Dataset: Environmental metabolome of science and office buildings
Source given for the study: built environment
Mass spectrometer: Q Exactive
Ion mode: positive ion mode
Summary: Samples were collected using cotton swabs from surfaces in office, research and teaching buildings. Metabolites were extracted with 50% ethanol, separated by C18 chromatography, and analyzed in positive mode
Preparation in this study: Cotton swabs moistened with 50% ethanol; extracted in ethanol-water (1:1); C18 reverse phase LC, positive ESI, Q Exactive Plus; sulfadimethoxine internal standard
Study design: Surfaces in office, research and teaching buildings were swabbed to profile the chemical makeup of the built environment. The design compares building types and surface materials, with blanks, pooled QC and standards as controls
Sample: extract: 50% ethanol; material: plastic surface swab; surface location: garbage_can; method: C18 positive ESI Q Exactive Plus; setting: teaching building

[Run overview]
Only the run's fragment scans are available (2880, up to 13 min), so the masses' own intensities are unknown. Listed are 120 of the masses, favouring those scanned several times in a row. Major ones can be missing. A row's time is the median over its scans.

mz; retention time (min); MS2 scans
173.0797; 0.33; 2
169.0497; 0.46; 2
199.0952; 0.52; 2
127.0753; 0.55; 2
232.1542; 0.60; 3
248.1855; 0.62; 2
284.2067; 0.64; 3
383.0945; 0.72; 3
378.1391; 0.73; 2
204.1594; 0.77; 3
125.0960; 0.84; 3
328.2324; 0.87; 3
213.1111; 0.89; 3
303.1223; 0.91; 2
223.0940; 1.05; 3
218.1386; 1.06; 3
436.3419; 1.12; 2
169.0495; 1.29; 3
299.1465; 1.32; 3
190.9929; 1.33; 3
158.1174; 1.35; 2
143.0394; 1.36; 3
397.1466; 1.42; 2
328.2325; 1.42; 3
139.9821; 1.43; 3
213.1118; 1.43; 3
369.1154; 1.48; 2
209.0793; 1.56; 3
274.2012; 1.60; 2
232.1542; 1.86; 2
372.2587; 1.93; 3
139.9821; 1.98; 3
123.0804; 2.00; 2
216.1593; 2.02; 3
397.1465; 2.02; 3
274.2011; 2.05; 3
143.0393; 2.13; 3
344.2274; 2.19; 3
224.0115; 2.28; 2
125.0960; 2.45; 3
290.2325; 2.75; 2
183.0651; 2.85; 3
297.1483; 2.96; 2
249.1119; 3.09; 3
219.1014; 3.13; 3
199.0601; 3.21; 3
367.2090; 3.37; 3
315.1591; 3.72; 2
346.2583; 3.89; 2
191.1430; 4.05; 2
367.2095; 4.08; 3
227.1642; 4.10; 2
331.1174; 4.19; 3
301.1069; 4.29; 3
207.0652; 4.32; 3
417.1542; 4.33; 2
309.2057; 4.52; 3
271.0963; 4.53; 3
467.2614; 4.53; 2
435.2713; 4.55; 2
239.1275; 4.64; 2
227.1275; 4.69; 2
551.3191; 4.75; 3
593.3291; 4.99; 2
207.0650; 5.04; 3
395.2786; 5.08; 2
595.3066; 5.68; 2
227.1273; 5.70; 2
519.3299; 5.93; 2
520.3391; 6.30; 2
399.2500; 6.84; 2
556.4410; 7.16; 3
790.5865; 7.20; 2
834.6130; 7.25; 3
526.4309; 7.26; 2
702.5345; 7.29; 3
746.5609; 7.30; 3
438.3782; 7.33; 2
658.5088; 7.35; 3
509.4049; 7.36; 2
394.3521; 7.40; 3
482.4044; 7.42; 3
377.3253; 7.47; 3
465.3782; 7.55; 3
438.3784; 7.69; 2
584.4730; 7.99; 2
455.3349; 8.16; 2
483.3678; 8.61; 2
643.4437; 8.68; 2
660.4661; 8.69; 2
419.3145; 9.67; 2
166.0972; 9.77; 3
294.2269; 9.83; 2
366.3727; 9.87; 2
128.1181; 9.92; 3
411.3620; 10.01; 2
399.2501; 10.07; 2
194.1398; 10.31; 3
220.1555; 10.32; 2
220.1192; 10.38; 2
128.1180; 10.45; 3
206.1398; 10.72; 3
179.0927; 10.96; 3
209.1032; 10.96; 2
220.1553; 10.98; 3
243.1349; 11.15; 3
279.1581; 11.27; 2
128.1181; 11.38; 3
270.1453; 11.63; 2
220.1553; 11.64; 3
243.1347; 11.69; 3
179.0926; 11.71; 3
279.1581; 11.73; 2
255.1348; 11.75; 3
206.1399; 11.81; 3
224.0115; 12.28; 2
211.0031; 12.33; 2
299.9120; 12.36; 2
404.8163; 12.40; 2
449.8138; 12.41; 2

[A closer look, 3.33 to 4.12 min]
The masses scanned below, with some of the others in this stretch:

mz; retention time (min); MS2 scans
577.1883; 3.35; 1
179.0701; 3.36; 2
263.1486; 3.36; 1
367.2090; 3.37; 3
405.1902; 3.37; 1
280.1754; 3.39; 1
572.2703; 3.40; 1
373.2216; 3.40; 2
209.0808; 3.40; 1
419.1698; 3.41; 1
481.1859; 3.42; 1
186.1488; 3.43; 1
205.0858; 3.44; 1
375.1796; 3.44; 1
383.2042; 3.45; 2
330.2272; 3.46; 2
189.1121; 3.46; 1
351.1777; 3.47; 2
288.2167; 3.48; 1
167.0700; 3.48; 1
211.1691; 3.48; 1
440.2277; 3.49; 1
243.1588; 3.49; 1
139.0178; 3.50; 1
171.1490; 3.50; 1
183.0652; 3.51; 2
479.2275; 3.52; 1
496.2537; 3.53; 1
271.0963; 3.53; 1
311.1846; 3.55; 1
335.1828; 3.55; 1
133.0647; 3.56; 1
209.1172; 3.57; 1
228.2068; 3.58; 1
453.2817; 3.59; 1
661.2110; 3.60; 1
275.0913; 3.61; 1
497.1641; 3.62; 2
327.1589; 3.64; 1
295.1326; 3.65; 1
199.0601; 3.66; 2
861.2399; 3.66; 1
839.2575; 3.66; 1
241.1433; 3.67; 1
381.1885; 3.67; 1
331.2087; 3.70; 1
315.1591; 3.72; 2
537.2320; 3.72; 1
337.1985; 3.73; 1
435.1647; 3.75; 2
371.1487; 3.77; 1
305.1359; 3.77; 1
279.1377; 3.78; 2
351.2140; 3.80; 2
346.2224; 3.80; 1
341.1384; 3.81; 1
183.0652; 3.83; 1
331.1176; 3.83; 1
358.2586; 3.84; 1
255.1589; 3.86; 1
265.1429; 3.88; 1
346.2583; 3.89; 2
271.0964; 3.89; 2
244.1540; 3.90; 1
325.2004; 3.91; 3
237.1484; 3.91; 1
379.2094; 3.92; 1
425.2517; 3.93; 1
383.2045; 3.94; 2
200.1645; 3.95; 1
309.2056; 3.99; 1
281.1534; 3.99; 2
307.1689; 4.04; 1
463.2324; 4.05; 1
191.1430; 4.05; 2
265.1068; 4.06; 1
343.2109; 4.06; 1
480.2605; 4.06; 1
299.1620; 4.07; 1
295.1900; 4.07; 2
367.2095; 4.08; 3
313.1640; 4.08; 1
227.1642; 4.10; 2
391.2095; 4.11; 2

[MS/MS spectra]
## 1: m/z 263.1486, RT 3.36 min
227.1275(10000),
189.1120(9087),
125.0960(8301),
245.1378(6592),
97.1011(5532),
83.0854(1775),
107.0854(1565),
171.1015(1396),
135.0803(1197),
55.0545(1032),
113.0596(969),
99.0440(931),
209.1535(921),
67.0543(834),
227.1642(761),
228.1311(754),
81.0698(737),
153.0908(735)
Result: Tentative: MG 9:1;O2 (C12H22O6, [M+H]+).

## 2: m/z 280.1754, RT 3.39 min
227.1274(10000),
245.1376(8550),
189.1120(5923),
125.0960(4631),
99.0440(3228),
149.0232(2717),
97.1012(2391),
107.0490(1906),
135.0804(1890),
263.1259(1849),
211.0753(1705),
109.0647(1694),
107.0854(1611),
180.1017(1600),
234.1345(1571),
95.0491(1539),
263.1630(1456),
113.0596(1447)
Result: Elutes with scan 1, and together they fit one molecule, C12H22O6, as [M+H]+ there and [M+NH4]+ here. That would make the ion C12H26NO6+.

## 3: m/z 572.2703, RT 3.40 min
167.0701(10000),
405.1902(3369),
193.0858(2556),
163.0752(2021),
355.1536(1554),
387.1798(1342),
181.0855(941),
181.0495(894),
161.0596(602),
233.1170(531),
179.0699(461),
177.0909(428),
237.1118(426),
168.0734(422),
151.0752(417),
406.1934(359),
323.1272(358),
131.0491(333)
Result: Assigned product ions: 405.1902 C22H29O7+, 193.0858 C11H13O3+, 181.0855 C10H13O3+, 181.0495 C9H9O4+, 167.0701 C9H11O3+, 163.0752 C10H11O2+. [M+NH4]+ of C27H38O12; a weak lead is Ssioriside, COc1cc(CC(CO)C(COC2OCC(O)C(O)C2O)Cc2cc(OC)c(O)c(OC)c2)cc(OC)c1O or something close to it. (p = 0.69)

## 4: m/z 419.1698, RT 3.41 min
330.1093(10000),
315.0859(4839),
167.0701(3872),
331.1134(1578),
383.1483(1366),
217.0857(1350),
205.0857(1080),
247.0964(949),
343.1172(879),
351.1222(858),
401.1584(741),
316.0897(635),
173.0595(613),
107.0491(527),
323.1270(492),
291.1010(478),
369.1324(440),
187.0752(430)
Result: Mass differences fit 2 H2O to 383.1483. [M+H]+ of C22H26O8; probably syringaresinol, COc1cc(C2OCC3C(c4cc(OC)c(O)c(OC)c4)OCC23)cc(OC)c1O or a near isomer. (p = 0.80).
Candidates for C22H26O8 [M+H]+, with the chance of each:
syringaresinol, COc1cc(C2OCC3C(c4cc(OC)c(O)c(OC)c4)OCC23)cc(OC)c1O (43%)
not listed (57%)

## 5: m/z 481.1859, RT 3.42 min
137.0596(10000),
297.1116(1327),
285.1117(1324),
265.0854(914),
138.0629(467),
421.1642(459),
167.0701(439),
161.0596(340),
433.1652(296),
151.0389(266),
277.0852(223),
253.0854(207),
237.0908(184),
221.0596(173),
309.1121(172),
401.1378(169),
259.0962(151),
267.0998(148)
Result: Likely formula C27H28O8 ([M+H]+, ion C27H29O8+). (p = 0.78)

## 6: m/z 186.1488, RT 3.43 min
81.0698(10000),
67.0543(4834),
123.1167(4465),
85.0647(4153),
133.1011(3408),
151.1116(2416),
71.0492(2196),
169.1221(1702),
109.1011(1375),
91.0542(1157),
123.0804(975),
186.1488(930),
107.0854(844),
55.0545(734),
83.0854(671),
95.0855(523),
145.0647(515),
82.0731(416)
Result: Ion formula C10H20NO2+; adduct and structure open. (p = 1.00)

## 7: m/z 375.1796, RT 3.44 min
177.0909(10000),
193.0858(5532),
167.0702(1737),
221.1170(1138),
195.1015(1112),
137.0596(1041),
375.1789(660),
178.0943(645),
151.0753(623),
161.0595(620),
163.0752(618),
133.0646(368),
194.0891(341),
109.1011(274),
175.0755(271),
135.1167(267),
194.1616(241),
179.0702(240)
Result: Likely formula C21H26O6 ([M+H]+, ion C21H27O6+). (p = 0.80).
Candidates for C21H26O6 [M+H]+, with the chance of each:
Hexahydrocurcumin, COc1cc(CCC(=O)CC(O)CCc2ccc(O)c(OC)c2)ccc1O (5%)
CC=Cc1cc(OC)c(O)c(C(CO)Cc2cc(OC)c(O)c(OC)c2)c1 (4%)
COc1cc(C2Oc3c(OC)cc(CCCO)cc3C2C)cc(OC)c1O (in silico) (4%)
not listed (87%)

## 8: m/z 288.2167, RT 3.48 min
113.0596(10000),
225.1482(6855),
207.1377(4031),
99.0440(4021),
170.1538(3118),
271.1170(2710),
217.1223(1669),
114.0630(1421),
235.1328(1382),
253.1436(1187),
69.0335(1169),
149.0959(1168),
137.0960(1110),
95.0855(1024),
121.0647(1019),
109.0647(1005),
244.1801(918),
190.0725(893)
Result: Best ion formula, uncertain: C15H30NO4+. (p = 0.81)

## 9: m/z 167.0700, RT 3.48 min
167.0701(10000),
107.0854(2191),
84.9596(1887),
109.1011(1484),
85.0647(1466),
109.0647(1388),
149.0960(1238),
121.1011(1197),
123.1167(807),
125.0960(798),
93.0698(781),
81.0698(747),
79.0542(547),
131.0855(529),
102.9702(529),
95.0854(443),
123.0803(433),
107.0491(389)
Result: Mass differences fit CO2 to 123.0803, C2H4O2 to 107.0491, C2H2O3 to 93.0698, C3H2O3 to 81.0698. Likely formula C9H10O3 ([M+H]+, ion C9H11O3+). (p = 0.83)

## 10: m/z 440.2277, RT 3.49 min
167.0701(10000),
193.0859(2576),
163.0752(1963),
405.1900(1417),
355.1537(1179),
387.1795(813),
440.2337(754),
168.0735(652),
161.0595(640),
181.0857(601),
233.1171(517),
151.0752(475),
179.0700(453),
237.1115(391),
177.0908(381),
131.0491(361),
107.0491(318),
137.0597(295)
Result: Mass differences fit H2O + NH3 to 405.1900. Tentatively 5,5'-Dimethoxysecoisolariciresinol, COc1cc(CC(CO)C(CO)Cc2cc(OC)c(O)c(OC)c2)cc(OC)c1O (C22H30O8, [M+NH4]+). (p = 0.53).
Candidates for C22H30O8 [M+NH4]+, with the chance of each:
5,5'-Dimethoxysecoisolariciresinol, COc1cc(CC(CO)C(CO)Cc2cc(OC)c(O)c(OC)c2)cc(OC)c1O (53%)
not listed (47%)

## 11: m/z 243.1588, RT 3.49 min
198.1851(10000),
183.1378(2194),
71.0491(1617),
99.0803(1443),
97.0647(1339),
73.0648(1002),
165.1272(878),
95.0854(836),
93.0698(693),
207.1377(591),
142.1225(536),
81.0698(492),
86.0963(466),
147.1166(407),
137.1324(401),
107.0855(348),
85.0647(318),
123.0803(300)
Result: Mass differences fit C2H4O2 to 183.1378. Likely formula C13H22O4 ([M+H]+, ion C13H23O4+). Much of the strong signal is not assigned to this ion.

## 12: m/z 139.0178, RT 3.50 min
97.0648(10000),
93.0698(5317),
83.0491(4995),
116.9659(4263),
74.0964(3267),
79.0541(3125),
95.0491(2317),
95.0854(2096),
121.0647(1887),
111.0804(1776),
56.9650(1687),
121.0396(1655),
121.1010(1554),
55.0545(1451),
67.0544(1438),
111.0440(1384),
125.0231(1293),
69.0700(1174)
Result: Small ions: 55.0545 C4H7+.

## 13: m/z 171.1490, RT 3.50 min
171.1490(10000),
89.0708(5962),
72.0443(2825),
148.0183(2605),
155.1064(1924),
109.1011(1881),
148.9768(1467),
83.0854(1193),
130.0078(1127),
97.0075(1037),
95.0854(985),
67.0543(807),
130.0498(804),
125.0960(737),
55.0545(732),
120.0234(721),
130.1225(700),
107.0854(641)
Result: Peaks explained: 109.1011 C8H13+, 89.0708 C3H9N2O+, 72.0443 C3H6NO+. Likely formula C9H18N2O ([M+H]+, ion C9H19N2O+). (p = 0.87)

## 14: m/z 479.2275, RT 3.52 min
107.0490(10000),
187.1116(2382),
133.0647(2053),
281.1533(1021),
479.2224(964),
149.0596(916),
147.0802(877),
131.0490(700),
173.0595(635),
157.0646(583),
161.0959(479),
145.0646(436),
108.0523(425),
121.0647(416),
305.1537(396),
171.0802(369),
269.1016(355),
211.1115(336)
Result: Fragment formulas: 281.1533 C19H21O2+, 187.1116 C13H15O+, 149.0596 C9H9O2+, 147.0802 C10H11O+, 133.0647 C9H9O+, 107.0490 C7H7O+. [M+H]+ of C25H34O9; a weak lead is OCC1OC(OC(CCc2ccc(O)cc2)CC(O)CCc2ccc(O)cc2)C(O)C(O)C1O or something close to it. (p = 0.59)

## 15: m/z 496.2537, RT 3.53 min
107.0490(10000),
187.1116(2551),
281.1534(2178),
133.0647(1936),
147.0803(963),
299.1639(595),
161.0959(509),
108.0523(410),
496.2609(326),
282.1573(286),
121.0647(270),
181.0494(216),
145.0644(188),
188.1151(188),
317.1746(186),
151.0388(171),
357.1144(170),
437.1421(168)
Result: Comes out with scan 14, and together they fit one molecule, C25H34O9, as [M+H]+ there and [M+NH4]+ here. [M+NH4]+ of C25H34O9; a weak lead is OCC1OC(OC(CCc2ccc(O)cc2)CC(O)CCc2ccc(O)cc2)C(O)C(O)C1O or something close to it. (p = 0.52)

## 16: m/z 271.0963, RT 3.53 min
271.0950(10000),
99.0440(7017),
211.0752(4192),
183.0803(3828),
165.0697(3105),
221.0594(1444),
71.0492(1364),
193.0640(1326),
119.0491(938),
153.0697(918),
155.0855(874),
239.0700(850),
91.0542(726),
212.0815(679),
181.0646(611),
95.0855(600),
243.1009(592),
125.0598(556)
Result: Mass differences fit CH4O to 239.0700, C2H4O2 to 211.0752. Fragments: 211.0752 C14H11O2+, 183.0803 C13H11O+, 165.0697 C13H9+, 99.0440 C5H7O2+. [M+H]+ of C16H14O4; a weak lead is COc1cc(C=Cc2ccc(O)c(C=O)c2)ccc1O or something close to it. (p = 0.50).
Candidates for C16H14O4 [M+H]+, with the chance of each:
COc1cc(C=Cc2ccc(O)c(C=O)c2)ccc1O (12%)
COc1cc(C=Cc2ccc(O)cc2)cc(C=O)c1O (in silico) (5%)
not listed (83%)

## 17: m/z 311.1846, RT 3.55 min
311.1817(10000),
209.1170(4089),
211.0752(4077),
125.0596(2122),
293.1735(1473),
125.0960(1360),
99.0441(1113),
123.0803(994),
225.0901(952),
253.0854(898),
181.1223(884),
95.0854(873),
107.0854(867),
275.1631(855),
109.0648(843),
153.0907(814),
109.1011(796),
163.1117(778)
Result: Probably not a sample metabolite as such: calcium adduct ion, CaC11H31N2O5+. (p = 0.59)

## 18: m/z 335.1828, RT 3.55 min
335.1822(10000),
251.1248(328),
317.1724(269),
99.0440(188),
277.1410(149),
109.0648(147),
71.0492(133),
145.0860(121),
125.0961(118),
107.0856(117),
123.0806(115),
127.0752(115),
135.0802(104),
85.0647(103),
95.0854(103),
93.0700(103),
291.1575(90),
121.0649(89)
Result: Mass differences fit H2O to 317.1724. Likely formula C17H28O5 ([M+Na]+, ion C17H28NaO5+). A better scan would help confirm this. (p = 0.87)

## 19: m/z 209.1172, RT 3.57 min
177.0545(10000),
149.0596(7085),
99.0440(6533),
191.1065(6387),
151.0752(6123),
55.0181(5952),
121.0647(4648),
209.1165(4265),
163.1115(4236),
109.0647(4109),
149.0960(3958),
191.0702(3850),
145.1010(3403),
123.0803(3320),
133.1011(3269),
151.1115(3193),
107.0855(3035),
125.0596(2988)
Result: Mass differences fit H2O to 191.1065, CH2O2 to 163.1115, C2H4O2 to 149.0960, CH2O2 + H2O to 145.1010. Ion formula C12H17O3+; adduct and structure open. (p = 0.99)

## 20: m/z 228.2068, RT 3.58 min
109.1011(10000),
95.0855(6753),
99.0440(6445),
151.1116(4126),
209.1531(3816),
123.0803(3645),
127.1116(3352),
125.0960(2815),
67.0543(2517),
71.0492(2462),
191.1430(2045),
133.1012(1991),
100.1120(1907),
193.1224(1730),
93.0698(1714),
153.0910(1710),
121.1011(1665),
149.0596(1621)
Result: Best ion formula, uncertain: C12H26N3O+. The call may need more than this one scan. (p = 0.71)

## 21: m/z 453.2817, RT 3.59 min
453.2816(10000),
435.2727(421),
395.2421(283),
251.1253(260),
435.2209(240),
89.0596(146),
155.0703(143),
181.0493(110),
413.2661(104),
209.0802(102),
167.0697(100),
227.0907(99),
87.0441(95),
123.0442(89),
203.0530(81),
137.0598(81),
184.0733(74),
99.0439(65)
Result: Best ion formula, uncertain: C23H42NaO7+. A better scan would help confirm this. (p = 0.72)

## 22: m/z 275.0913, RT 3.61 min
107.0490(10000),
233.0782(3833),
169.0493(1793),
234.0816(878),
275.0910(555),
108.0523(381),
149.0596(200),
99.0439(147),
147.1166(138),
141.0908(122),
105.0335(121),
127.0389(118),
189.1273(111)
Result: [M+H]+ of C15H14O5, probably phloretin, O=C(CCc1ccc(O)cc1)c1c(O)cc(O)cc1O. (p = 0.90).
Candidates for C15H14O5 [M+H]+, with the chance of each:
phloretin, O=C(CCc1ccc(O)cc1)c1c(O)cc(O)cc1O (90%)
not listed (10%)

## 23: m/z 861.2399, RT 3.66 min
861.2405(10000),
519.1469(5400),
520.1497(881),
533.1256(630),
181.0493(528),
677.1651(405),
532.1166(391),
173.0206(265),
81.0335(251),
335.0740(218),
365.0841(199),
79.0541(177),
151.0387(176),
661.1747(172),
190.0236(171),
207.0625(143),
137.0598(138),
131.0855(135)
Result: Likely formula C38H46O21 ([M+Na]+, ion C38H46NaO21+). This ion alone may not settle the call. (p = 0.88)

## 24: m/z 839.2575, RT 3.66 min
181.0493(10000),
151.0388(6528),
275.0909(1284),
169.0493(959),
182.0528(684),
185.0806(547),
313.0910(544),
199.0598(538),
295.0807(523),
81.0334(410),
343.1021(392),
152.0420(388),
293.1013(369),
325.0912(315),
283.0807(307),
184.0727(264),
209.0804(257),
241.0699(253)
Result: Appears at about the same time as scan 23, and together they fit one molecule, C38H46O21, as [M+Na]+ there and [M+H]+ here. So this ion is probably C38H47O21+.

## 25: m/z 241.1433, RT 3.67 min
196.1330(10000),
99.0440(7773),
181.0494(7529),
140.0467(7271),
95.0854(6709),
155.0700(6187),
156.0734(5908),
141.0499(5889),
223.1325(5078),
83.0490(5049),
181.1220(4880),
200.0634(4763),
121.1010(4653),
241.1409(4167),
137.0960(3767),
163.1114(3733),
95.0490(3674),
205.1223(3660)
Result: Mass differences fit H2O to 223.1325, 2 H2O to 205.1223, C2H4O2 to 181.1220, C6H10O4 to 95.0854. Likely formula C13H20O4 ([M+H]+, ion C13H21O4+). (p = 0.76)

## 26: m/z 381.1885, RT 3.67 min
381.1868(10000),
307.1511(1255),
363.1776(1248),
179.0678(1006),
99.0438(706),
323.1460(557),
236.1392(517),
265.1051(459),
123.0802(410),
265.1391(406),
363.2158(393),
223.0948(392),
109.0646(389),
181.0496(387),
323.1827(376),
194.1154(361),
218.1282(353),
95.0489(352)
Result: Mass differences fit H2O to 363.1776. Assigned product ions: 363.1776 C18H28NaO6+, 307.1511 C15H24NaO5+, 179.0678 C8H12NaO3+. Best ion formula, uncertain: C18H30NaO7+. (p = 0.64)

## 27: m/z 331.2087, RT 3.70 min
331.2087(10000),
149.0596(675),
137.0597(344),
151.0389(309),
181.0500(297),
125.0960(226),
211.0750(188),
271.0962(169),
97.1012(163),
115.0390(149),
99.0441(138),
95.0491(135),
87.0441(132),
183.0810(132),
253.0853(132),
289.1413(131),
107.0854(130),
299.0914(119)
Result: Ion formula C15H32NaO6+; adduct and structure open. This ion alone may not settle the call.

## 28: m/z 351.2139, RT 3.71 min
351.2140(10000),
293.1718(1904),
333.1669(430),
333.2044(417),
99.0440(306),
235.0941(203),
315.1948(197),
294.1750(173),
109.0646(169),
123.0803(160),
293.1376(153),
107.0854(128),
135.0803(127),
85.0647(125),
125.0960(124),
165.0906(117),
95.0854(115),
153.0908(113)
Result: Mass differences fit H2O to 333.2044. Fragment formulas: 333.2044 C18H30NaO4+, 293.1718 C15H26NaO4+. Best ion formula, uncertain: C18H32NaO5+. (p = 0.59)

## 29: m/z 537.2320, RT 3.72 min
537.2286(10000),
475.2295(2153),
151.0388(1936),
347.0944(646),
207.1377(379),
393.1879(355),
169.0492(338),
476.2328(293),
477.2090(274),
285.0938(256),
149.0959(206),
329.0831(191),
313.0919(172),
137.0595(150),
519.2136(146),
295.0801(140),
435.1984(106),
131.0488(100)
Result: Fragments: 475.2295 C24H36NaO8+, 347.0944 C12H20NaO10+, 207.1377 C13H19O2+, 151.0388 C8H7O3+. Likely formula C25H38O11 ([M+Na]+, ion C25H38NaO11+). (p = 0.98).
Candidates for C25H38O11 [M+Na]+, with the chance of each:
CC1=CC(=O)CC(C)(C)C1C=CC(C)OC1OC(COC(=O)CC(C)(O)CC(=O)O)C(O)C(O)C1O (in silico) (7%)
CC1=CC(=O)CC(C)(C)C1C=CC(C)OC1OC(CO)C(O)C(OC(=O)CC(C)(O)CC(=O)O)C1O (in silico) (5%)
not listed (88%)

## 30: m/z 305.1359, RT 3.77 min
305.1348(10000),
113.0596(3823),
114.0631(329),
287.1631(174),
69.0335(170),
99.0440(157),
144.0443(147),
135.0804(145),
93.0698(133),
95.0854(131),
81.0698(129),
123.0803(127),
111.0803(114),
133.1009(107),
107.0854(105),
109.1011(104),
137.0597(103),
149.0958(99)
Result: Likely formula C15H22O5 ([M+Na]+, ion C15H22NaO5+). (p = 0.90)

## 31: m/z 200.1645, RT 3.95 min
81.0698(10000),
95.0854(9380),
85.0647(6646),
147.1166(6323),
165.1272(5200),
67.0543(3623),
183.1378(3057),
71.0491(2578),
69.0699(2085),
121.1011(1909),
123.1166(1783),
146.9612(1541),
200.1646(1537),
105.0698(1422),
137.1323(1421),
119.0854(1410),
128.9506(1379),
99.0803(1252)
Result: Ion formula C11H22NO2+; adduct and structure open. (p = 0.96)

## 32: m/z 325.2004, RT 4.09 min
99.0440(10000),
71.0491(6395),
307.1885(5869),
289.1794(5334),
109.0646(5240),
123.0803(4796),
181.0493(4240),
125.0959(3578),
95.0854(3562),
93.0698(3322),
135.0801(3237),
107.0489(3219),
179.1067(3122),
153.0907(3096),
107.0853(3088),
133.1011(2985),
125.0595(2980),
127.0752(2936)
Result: Mass differences fit 2 H2O to 289.1794. Small ions: 125.0959 C8H13O+, 123.0803 C8H11O+, 109.0646 C7H9O+, 99.0440 C5H7O2+, 71.0491 C4H7O+.

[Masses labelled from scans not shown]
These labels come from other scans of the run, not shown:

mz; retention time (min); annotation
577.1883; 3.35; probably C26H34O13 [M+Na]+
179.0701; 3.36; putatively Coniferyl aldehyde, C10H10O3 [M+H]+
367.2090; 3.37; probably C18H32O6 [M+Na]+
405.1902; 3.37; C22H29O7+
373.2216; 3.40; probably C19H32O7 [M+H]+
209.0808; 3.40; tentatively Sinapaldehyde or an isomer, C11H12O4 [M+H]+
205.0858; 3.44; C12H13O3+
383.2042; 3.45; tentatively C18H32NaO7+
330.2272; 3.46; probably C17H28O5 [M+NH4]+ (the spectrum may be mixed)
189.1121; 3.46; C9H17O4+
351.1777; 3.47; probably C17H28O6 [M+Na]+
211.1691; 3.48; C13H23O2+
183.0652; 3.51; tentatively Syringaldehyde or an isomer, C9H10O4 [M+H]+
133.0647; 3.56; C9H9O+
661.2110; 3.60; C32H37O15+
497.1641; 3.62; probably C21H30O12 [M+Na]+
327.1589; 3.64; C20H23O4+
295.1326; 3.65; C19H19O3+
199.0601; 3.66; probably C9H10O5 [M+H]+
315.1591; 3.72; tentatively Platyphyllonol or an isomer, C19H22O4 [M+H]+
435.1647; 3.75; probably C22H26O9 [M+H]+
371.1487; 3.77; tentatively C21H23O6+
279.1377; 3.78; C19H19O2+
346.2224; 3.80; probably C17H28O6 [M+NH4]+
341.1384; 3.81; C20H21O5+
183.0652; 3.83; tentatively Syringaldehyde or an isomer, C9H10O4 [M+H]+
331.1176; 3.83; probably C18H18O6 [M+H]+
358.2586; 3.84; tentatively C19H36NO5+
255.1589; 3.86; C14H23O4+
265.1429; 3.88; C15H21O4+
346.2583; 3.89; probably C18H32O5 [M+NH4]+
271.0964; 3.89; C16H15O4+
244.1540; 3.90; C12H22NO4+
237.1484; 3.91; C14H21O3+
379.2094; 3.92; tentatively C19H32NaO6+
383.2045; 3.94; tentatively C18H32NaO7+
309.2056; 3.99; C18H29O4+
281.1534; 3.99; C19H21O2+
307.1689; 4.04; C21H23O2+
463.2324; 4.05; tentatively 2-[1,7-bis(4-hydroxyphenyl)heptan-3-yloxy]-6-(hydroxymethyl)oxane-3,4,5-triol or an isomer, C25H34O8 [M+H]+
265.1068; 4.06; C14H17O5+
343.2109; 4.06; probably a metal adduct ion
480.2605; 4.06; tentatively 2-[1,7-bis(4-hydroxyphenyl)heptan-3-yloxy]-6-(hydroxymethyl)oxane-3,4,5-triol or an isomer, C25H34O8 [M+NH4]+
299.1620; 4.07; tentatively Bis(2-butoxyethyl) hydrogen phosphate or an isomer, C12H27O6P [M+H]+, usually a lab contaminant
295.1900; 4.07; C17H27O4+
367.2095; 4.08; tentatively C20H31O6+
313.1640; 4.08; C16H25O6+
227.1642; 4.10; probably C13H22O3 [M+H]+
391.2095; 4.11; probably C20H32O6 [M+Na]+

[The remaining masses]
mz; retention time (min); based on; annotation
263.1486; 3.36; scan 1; tentatively MG 9:1;O2 or an isomer, C12H22O6 [M+H]+
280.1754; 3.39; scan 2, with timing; probably [M+NH4]+ of the molecule that gives 263.1486 (tentatively MG 9:1;O2 or an isomer)
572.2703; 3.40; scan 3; tentatively Ssioriside or an isomer, C27H38O12 [M+NH4]+
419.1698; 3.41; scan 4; likely syringaresinol or an isomer, C22H26O8 [M+H]+
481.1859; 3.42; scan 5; probably C27H28O8 [M+H]+
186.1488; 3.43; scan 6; C10H20NO2+
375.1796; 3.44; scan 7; probably C21H26O6 [M+H]+
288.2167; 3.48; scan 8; tentatively C15H30NO4+
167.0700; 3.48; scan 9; probably C9H10O3 [M+H]+
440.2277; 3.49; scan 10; tentatively 5,5'-Dimethoxysecoisolariciresinol, C22H30O8 [M+NH4]+
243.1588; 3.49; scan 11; probably C13H22O4 [M+H]+ (the spectrum may be mixed)
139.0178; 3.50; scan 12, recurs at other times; unassigned (perhaps background, or a peak's tail)
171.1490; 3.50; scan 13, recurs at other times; probably C9H18N2O [M+H]+ (perhaps background, or a peak's tail)
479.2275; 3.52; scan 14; tentatively OCC1OC(OC(CCc2ccc(O)cc2)CC(O)CCc2ccc(O)cc2)C(O)C(O)C1O or an isomer, C25H34O9 [M+H]+
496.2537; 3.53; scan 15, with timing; probably [M+NH4]+ of the molecule that gives 479.2275 (C25H34O9)
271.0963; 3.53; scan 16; tentatively COc1cc(C=Cc2ccc(O)c(C=O)c2)ccc1O or an isomer, C16H14O4 [M+H]+
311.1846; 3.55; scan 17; probably a calcium adduct ion
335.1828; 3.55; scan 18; probably C17H28O5 [M+Na]+
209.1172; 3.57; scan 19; C12H17O3+
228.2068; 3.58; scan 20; tentatively C12H26N3O+
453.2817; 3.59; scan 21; tentatively C23H42NaO7+
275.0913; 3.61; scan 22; likely phloretin, C15H14O5 [M+H]+
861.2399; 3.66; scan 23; probably C38H46O21 [M+Na]+
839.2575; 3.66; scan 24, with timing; probably [M+H]+ of the molecule that gives 861.2399 (C38H46O21)
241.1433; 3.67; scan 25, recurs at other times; probably C13H20O4 [M+H]+ (perhaps background, or a peak's tail)
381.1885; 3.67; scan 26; tentatively C18H30NaO7+
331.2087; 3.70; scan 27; probably C15H32NaO6+
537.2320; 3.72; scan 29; probably C25H38O11 [M+Na]+
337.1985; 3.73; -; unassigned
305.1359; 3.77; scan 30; probably C15H22O5 [M+Na]+
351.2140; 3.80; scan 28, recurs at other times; tentatively C18H32NaO5+ (perhaps background, or a peak's tail)
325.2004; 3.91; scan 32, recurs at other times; unassigned (perhaps background, or a peak's tail)
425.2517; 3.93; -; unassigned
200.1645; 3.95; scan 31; C11H22NO2+
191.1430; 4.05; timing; probably [M+H-2H2O]+ of the molecule that gives 227.1642 (C13H22O3)

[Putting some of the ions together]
- At 3.36 min, 2 masses probably come from one molecule, tentatively MG 9:1;O2 or an isomer (C12H22O6): 263.1486 [M+H]+ and 280.1754 [M+NH4]+.
- At 3.52 min, 2 masses probably come from one molecule, tentatively OCC1OC(OC(CCc2ccc(O)cc2)CC(O)CCc2ccc(O)cc2)C(O)C(O)C1O or an isomer (C25H34O9): 479.2275 [M+H]+ and 496.2537 [M+NH4]+.
- At 3.66 min, 2 masses probably come from one molecule, C38H46O21: 861.2399 [M+Na]+ and 839.2575 [M+H]+.
- At 4.10 min, 2 masses probably come from one molecule, C13H22O3: 227.1642 [M+H]+ and 191.1430 [M+H-2H2O]+.